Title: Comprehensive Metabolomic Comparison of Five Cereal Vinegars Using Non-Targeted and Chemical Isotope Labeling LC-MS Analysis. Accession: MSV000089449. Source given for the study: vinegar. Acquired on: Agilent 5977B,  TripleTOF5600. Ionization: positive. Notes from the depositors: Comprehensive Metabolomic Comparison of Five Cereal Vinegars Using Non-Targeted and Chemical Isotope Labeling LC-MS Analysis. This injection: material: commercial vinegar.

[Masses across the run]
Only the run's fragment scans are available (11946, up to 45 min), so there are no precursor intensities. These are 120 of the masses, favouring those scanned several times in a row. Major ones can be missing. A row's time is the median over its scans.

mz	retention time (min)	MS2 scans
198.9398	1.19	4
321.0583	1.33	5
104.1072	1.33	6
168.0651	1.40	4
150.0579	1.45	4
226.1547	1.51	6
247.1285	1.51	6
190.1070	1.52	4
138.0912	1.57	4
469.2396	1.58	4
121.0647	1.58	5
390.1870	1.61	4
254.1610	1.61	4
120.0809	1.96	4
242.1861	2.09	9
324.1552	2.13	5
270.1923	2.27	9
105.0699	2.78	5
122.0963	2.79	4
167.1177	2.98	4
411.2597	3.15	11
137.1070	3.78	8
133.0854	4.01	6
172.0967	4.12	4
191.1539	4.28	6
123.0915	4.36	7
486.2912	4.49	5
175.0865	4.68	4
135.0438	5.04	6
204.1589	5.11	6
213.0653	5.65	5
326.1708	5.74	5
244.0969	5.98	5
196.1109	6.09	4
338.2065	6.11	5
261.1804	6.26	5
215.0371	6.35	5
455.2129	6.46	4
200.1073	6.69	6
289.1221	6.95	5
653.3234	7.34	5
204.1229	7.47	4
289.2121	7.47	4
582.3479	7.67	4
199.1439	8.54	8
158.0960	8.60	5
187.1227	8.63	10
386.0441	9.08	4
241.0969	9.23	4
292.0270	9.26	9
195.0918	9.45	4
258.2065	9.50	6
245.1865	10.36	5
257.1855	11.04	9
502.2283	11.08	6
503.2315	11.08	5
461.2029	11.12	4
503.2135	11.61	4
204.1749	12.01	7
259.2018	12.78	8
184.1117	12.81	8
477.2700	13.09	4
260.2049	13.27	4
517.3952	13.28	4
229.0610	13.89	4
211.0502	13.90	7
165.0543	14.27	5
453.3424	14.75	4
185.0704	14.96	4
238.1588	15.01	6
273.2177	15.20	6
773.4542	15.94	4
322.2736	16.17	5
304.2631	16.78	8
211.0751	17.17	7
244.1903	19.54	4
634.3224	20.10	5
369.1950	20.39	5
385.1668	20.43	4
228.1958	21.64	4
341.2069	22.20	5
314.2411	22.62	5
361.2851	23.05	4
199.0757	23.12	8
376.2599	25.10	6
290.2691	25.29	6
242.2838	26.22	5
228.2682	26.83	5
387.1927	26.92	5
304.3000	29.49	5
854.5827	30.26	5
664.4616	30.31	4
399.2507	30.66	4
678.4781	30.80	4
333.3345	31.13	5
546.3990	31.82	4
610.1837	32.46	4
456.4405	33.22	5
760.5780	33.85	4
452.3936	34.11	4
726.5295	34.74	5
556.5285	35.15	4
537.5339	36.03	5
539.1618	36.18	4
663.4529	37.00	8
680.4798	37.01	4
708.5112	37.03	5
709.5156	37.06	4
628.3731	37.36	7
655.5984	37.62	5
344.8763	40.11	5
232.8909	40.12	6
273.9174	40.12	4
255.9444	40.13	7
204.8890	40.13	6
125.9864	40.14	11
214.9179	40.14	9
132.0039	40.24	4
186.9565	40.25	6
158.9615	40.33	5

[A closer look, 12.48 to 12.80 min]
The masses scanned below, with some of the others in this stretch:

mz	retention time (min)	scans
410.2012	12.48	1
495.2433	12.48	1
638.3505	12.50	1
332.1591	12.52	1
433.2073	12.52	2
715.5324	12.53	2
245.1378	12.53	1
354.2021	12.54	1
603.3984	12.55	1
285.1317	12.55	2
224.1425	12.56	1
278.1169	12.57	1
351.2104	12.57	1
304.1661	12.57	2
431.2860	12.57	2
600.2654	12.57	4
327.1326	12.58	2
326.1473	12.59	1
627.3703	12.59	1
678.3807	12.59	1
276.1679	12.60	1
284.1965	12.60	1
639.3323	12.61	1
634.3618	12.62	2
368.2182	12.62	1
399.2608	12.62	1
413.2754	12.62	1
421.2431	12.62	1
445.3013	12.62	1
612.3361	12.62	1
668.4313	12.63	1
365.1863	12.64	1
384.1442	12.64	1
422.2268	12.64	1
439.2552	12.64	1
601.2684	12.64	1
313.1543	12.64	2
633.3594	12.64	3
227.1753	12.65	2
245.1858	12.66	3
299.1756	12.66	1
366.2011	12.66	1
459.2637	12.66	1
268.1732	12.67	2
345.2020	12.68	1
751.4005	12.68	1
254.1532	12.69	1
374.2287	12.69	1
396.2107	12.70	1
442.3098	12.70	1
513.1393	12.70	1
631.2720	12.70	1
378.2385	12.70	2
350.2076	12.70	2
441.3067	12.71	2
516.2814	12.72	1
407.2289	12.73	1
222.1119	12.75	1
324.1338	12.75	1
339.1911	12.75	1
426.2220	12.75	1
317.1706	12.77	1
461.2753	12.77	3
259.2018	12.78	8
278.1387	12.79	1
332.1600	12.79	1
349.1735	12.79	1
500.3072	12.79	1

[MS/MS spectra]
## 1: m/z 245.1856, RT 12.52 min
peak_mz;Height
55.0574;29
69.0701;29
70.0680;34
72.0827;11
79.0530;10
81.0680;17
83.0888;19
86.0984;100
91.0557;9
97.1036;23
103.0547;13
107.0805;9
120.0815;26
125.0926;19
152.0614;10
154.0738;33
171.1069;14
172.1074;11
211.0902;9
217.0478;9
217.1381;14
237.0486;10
Tentative composition C12H25N2O3+. Some main peaks are unassigned, so the spectrum may be mixed.

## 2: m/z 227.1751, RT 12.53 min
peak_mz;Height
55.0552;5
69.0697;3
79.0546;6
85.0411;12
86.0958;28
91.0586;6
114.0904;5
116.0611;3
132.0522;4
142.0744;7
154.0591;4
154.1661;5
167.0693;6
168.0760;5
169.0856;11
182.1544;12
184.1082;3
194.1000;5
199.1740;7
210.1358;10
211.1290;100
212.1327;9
Tentative composition C12H23N2O2+. Some main peaks are unassigned, so the spectrum may be mixed.

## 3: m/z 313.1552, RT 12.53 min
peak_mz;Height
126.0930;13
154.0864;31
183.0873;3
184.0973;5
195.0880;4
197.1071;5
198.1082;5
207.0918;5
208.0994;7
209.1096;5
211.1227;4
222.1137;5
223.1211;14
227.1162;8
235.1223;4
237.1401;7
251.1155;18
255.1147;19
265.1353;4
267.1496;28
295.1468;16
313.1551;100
C18H21N2O3+; most likely C18H20N2O3 as [M+H]+. No structure assigned. Confidence 0.84.
Fragment ions:
- 313.1551 precursor
- 295.1468 C18H19N2O2+
- 267.1496 C17H19N2O+
- 265.1353 C17H17N2O+
- 255.1147 C15H15N2O2+
- 237.1401 C16H17N2+
- 235.1223 C16H15N2+
- 223.1211 C12H17NO3+•
- 222.1137 C12H16NO3+
- 211.1227 C14H15N2+
- 208.0994 C14H12N2+•
- 207.0918 C14H11N2+
- 197.1071 C13H13N2+
- 184.0973 C9H14NO3+
- 154.0864 C8H12NO2+
Possible structures for C18H20N2O3 [M+H]+ (probability):
- CCCC1(CC(=O)O)OCCc2c1[nH]c1c(C)ccc(C#N)c21 16%
- something else 84%

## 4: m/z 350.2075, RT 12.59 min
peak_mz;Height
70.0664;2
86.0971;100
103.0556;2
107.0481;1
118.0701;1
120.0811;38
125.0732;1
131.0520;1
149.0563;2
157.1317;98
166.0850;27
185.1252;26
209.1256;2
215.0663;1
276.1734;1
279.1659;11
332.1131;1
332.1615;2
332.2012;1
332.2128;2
By mass alone: 120.0811 C8H10N+, 86.0971 C5H12N+. Formula: undetermined. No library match.

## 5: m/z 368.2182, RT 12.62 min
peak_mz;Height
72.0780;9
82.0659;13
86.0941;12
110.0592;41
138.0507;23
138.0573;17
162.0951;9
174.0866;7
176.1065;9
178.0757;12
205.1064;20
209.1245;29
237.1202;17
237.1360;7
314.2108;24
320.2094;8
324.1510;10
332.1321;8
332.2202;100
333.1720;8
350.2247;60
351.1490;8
By mass alone: 174.0866 C6H12N3O3+, 82.0659 C5H8N+. Formula: undetermined. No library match.

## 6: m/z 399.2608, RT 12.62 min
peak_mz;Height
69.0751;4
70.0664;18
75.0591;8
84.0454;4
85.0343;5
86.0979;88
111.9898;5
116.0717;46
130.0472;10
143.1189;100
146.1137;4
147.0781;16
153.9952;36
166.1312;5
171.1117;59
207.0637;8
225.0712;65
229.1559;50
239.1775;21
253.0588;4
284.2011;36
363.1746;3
C19H35N4O5+; most likely C19H34N4O5 as [M+H]+. No structure assigned. This scan alone may not settle the call. Confidence 0.85.
Fragment ions:
- 284.2011 C17H24N4+•
- 239.1775 C13H23N2O2+
- 229.1559 C11H21N2O3+
- 143.1189 C7H15N2O+
- 116.0717 C5H10NO2+
- 70.0664 C4H8N+
Possible structures for C19H34N4O5 [M+H]+ (probability):
- CCC(C)C(NC(=O)CN)C(=O)NC(C(=O)N1CCCC1C(=O)O)C(C)CC (in silico) 6%
- CCC(C)C(NC(=O)CN)C(=O)NC(CC(C)C)C(=O)N1CCCC1C(=O)O (in silico) 5%
- something else 89%

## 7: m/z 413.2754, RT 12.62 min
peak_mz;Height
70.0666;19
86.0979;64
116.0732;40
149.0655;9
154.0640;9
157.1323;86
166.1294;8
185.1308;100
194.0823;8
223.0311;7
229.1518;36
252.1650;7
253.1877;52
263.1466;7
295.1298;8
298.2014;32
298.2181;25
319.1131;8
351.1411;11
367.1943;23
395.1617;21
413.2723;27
Tentative composition C20H37N4O5+. This ion alone may not settle the call.

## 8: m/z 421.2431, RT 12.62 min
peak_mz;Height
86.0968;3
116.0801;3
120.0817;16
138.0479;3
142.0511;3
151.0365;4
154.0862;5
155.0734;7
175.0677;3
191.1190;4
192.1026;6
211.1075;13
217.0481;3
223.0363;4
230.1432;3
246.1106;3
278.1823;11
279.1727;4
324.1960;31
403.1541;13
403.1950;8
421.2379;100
By mass alone: 142.0511 C6H8NO3+, 120.0817 C8H10N+, 86.0968 C5H12N+. Formula: undetermined. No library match.

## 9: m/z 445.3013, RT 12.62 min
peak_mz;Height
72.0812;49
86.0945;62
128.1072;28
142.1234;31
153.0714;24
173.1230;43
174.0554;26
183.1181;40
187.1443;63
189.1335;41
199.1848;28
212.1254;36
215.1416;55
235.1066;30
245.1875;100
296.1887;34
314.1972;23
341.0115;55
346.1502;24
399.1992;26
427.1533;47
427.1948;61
Tentative composition C21H41N4O6+. Confidence 0.57.
Fragment ions:
- 314.1972 C16H28NO5+
- 296.1887 C19H24N2O+•
- 245.1875 C12H25N2O3+
- 215.1416 C13H17N3+•
- 212.1254 C6H18N3O5+
- 187.1443 C9H19N2O2+
- 183.1181 C14H15+
- 174.0554 C10H8NO2+
- 153.0714 C12H9+
- 142.1234 C8H16NO+
- 128.1072 C7H14NO+
- 72.0812 C4H10N+

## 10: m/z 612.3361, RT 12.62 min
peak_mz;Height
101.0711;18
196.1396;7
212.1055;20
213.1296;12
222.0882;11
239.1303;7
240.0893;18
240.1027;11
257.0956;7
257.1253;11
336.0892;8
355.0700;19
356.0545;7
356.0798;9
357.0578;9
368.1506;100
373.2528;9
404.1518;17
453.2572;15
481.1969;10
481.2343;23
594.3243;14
By mass alone: 101.0711 C4H9N2O+. Formula: undetermined. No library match.

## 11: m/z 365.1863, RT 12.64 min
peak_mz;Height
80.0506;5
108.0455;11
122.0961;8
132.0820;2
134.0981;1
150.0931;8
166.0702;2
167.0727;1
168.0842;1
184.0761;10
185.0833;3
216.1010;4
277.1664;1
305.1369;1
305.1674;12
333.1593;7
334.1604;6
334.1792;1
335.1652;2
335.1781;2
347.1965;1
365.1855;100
Precursor loses CH2O to 335.1781, C2H4O2 to 305.1674. By mass alone: 132.0820 C9H10N+, 122.0961 C8H12N+, 108.0455 C6H6NO+, 80.0506 C5H6N+. Formula candidates: C22H25N2O3+, score 0.18. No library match.

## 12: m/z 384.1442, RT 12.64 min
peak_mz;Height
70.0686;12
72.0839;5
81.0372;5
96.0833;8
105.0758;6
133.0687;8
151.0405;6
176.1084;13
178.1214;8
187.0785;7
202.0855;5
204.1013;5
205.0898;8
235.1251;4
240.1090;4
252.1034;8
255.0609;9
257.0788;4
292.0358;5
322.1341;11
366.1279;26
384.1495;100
Precursor loses C5H8O4 to 252.1034. Formula: undetermined. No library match.

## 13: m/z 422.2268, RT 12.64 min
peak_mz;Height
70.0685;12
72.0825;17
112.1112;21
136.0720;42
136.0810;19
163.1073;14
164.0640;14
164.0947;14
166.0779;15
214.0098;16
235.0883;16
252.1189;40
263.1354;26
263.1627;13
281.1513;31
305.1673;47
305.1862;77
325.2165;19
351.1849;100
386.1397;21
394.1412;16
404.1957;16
By mass alone: 163.1073 C6H15N2O3+, 112.1112 C7H14N+. Formula: undetermined. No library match.

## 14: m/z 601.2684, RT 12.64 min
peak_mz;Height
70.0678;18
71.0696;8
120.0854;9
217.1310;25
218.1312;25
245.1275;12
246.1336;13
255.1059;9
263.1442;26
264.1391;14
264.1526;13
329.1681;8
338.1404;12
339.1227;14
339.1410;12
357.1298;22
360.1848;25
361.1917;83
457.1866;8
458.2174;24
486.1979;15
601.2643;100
C29H38N5O9+; most likely C29H37N5O9 as [M+H]+. No structure assigned. The selected precursor is its M+1 isotope peak. Confidence 0.85.

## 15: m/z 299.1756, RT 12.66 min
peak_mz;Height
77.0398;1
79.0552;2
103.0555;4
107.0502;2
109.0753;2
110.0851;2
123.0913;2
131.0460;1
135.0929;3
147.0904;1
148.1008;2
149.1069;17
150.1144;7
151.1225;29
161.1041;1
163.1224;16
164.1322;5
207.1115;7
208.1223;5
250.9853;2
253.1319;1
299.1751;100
Formula candidates: C18H23N2O2+, score 0.77. If right, neutral C18H22N2O2, [M+H]+. Assuming C18H23N2O2+: peaks explained: 163.1224 C10H15N2+, 151.1225 C9H15N2+, 149.1069 C9H13N2+, 135.0929 C8H11N2+, 123.0913 C7H11N2+, 109.0753 C6H9N2+, 107.0502 C7H7O+, 103.0555 C8H7+, 79.0552 C6H7+, 77.0398 C6H5+. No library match.

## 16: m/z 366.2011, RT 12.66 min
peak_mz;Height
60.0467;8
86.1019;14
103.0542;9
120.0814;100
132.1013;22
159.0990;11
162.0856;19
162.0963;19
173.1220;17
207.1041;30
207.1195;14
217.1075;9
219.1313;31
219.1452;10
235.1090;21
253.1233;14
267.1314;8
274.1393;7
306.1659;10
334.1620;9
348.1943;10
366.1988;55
By mass alone: 120.0814 C8H10N+, 103.0542 C8H7+. Formula: undetermined. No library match.

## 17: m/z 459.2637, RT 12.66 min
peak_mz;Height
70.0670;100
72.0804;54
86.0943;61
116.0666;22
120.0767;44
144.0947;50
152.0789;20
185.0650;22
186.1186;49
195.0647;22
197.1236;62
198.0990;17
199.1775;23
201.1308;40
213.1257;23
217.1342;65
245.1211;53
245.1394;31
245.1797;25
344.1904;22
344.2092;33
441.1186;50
By mass alone: 72.0804 C4H10N+. Formula: undetermined. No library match.

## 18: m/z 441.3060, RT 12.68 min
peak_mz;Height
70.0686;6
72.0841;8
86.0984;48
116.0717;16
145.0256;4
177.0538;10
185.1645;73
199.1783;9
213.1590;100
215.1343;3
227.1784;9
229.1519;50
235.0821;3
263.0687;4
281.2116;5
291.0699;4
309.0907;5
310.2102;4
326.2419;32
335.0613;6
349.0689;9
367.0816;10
C22H41N4O5+; most likely C22H40N4O5 as [M+H]+. No structure assigned. This scan alone may not settle the call. Confidence 0.92.
Fragment ions:
- 281.2116 C17H29O3+
- 227.1784 C17H23+
- 213.1590 C11H21N2O2+
- 185.1645 C10H21N2O+
- 145.0256 C4H5N2O4+
- 116.0717 C5H10NO2+

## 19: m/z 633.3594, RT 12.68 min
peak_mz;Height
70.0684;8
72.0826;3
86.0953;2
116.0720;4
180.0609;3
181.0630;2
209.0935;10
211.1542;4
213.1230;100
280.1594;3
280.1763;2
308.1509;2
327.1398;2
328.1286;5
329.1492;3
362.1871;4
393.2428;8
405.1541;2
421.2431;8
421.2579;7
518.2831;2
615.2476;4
C31H49N6O8+; most likely C31H48N6O8 as [M+H]+. No structure assigned. Confidence 0.94.
Fragment ions:
- 213.1230 C10H17N2O3+
- 209.0935 C10H13N2O3+
Possible structures for C31H48N6O8 [M+H]+ (probability):
- CCC(C)C(NC(=O)C(NC(=O)C1CCCN1C(=O)C1CCC(=O)N1)C(C)C)C(=O)N1CCCC1C(=O)N1CCCC1C(=O)O (in silico) 15%
- CC(C)CC(NC(=O)C(NC(=O)C1CCCN1C(=O)C1CCC(=O)N1)C(C)C)C(=O)N1CCCC1C(=O)N1CCCC1C(=O)O (in silico) 4%
- something else 81%

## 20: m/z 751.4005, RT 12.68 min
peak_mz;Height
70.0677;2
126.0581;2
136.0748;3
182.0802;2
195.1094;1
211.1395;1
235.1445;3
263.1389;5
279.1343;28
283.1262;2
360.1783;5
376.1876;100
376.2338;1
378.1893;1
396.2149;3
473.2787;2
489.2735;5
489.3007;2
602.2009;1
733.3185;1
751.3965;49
C39H55N6O9+; most likely C39H54N6O9 as [M+H]+. No structure assigned. Confidence 0.95.
Fragment ions:
- 751.3965 precursor
- 376.1876 C19H26N3O5+
- 360.1783 C15H26N3O7+
- 263.1389 C14H19N2O3+
Possible structures for C39H54N6O9 [M+H]+ (probability):
- CCC(C)C(NC(=O)C(NC(=O)C(N)Cc1ccc(O)cc1)C(C)C)C(=O)N1CCCC1C(=O)N1CCCC1C(=O)NC(Cc1ccc(O)cc1)C(=O)O (in silico) 7%
- CC(C)CC(NC(=O)C(NC(=O)C(N)Cc1ccc(O)cc1)C(C)C)C(=O)N1CCCC1C(=O)N1CCCC1C(=O)NC(Cc1ccc(O)cc1)C(=O)O (in silico) 6%
- something else 87%

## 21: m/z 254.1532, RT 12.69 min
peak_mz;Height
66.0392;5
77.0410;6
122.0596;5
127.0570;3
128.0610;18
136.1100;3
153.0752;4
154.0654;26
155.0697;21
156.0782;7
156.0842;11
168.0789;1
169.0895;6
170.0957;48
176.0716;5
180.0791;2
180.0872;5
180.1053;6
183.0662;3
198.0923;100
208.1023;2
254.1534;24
Precursor loses C4H8 to 198.0923. Formula candidates: C17H20NO+, score 0.94. If right, neutral C17H19NO, [M+H]+. Assuming C17H20NO+: peaks explained: 198.0923 C13H12NO+, 170.0957 C12H12N+, 154.0654 C11H8N+, 122.0596 C7H8NO+. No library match.

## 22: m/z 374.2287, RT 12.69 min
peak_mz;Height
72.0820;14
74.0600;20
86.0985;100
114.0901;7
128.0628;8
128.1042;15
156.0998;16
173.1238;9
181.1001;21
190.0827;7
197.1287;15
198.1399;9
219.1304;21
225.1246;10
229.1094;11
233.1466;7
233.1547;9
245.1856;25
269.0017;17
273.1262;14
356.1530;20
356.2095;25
Tentative composition C17H32N3O6+. This ion alone may not settle the call. Some main peaks are unassigned, so the spectrum may be mixed.

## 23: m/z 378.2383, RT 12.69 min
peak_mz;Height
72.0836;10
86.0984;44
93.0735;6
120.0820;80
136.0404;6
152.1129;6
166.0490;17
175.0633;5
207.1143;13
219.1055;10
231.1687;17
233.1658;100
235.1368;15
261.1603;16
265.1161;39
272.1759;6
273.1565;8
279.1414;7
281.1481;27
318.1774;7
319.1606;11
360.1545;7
C20H32N3O4+; most likely C20H31N3O4 as [M+H]+. No structure assigned. Confidence 0.82.
Fragment ions:
- 272.1759 C16H22N3O+
- 261.1603 C15H21N2O2+
- 235.1368 C17H17N+•
- 233.1658 C14H21N2O+
- 207.1143 C11H15N2O2+
- 136.0404 C7H6NO2+
- 120.0820 C8H10N+
Possible structures for C20H31N3O4 [M+H]+ (probability):
- Leu-Phe-Val, CC(C)CC(N)C(=O)NC(Cc1ccccc1)C(=O)NC(C(=O)O)C(C)C 13%
- Phe-Leu-Val, CC(C)CC(NC(=O)C(N)Cc1ccccc1)C(=O)NC(C(=O)O)C(C)C 11%
- Ile-Phe-Val, CCC(C)C(N)C(=O)NC(Cc1ccccc1)C(=O)NC(C(=O)O)C(C)C 9%
- Phe-Ile-Val, CCC(C)C(NC(=O)C(N)Cc1ccccc1)C(=O)NC(C(=O)O)C(C)C 7%
- something else 60%

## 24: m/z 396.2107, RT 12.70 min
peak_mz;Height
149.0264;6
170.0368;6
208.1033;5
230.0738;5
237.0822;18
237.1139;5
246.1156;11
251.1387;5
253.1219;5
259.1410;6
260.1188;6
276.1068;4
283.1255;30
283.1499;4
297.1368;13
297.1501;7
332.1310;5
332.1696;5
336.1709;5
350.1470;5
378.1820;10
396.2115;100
Tentative composition C17H31N3NaO6+. This ion alone may not settle the call. Confidence 0.80.
Fragment ions:
- 396.2115 precursor
- 283.1255 C11H20N2NaO5+
- 259.1410 C13H20N2NaO2+
- 237.1139 C13H17O4+
- 230.0738 C6H13N3NaO5+
- 170.0368 C11H6O2+•

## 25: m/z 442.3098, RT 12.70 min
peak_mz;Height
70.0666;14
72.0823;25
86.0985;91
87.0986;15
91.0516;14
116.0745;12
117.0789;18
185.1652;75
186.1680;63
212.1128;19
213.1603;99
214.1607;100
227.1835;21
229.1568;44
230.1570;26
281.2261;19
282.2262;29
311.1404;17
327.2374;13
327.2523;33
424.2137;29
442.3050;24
Tentative composition C22H41N4O5+. The selected precursor is its M+1 isotope peak. Confidence 0.57.

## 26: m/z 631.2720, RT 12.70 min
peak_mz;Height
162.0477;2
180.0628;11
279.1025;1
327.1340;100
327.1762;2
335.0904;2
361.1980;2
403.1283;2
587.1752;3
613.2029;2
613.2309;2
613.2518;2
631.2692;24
C32H40N4NaO8+; most likely C16H20N2O4 as [2M+Na]+. No structure assigned. This ion alone may not settle the call. Confidence 0.91.

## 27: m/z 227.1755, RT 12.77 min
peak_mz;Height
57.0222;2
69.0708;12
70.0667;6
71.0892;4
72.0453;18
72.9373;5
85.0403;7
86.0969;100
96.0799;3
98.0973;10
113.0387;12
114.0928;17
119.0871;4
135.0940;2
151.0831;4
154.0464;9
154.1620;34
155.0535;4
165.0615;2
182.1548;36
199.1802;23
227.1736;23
Tentatively Cyclo(L-leucyl-leucyl), CC(C)CC1NC(=O)C(CC(C)C)NC1=O or a related isomer (C12H22N2O2, [M+H]+). Confidence 0.52.
Fragment ions:
- 227.1736 precursor
- 199.1802 C11H23N2O+
- 182.1548 C11H20NO+
- 113.0387 C9H5+
- 98.0973 C6H12N+
- 86.0969 C5H12N+
- 85.0403 C3H5N2O+
- 72.0453 C3H6NO+
- 69.0708 C5H9+
Possible structures for C12H22N2O2 [M+H]+ (probability):
- Cyclo(L-leucyl-leucyl), CC(C)CC1NC(=O)C(CC(C)C)NC1=O 31%
- Cyclo-(Leu-Ile), CCC(C)C1N=C(O)C(CC(C)C)N=C1O 4%
- something else 65%

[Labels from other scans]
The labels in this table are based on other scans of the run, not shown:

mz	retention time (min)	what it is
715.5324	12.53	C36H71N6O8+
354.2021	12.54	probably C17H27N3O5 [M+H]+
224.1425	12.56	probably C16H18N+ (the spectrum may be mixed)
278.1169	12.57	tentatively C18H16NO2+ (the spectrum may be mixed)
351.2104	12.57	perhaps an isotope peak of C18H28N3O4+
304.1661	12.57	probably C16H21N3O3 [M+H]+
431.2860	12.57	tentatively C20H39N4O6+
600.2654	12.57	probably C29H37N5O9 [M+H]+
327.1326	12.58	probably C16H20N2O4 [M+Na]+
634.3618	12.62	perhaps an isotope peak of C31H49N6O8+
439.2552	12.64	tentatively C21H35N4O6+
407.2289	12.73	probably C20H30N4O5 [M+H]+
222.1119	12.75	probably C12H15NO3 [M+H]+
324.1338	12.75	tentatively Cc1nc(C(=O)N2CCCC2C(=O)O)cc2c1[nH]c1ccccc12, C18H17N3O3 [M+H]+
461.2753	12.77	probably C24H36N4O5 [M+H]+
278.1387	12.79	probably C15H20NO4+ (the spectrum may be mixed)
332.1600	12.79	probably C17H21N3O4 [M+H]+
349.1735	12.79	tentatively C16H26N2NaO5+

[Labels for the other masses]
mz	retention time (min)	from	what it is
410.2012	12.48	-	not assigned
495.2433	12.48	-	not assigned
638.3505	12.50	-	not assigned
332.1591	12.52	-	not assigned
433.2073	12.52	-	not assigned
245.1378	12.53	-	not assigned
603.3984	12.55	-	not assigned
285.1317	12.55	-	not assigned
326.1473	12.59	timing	probably [M+Na]+ of the molecule that gives 304.1661 (C16H21N3O3)
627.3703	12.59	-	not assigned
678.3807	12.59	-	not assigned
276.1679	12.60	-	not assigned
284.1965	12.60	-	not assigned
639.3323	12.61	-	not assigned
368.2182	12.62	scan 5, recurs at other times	not assigned (perhaps background, or a peak's tail)
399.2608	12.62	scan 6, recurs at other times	probably C19H34N4O5 [M+H]+ (perhaps background, or a peak's tail)
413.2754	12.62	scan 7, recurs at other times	tentatively C20H37N4O5+ (perhaps background, or a peak's tail)
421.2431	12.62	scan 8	not assigned
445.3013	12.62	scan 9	tentatively C21H41N4O6+
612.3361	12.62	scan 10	not assigned
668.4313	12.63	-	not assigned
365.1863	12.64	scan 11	not assigned
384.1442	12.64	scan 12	not assigned
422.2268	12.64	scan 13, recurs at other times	not assigned (perhaps background, or a peak's tail)
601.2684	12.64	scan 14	perhaps an isotope peak of C29H38N5O9+
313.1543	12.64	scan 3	probably C18H20N2O3 [M+H]+
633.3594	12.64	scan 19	probably C31H48N6O8 [M+H]+
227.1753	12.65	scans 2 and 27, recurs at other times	tentatively Cyclo(L-leucyl-leucyl) or an isomer, C12H22N2O2 [M+H]+ (perhaps background, or a peak's tail)
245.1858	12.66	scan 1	tentatively C12H25N2O3+ (the spectrum may be mixed)
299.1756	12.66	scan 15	not assigned
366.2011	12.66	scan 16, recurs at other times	not assigned (perhaps background, or a peak's tail)
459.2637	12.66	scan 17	not assigned
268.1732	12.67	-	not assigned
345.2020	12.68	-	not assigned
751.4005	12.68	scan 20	probably C39H54N6O9 [M+H]+
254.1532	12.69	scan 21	not assigned
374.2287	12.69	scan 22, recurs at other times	tentatively C17H32N3O6+ (the spectrum may be mixed) (perhaps background, or a peak's tail)
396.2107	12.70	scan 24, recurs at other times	tentatively C17H31N3NaO6+ (perhaps background, or a peak's tail)
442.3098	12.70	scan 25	perhaps an isotope peak of C22H41N4O5+
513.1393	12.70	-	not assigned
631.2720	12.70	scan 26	probably C16H20N2O4 [2M+Na]+
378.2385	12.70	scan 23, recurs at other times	probably C20H31N3O4 [M+H]+ (perhaps background, or a peak's tail)
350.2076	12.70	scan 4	not assigned
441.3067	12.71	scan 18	probably C22H40N4O5 [M+H]+
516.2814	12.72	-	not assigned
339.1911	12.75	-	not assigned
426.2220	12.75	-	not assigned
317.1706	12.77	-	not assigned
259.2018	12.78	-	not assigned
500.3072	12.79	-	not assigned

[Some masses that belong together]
- At 12.57 min, 2 masses probably come from one molecule, C16H21N3O3: 304.1661 [M+H]+ and 326.1473 [M+Na]+.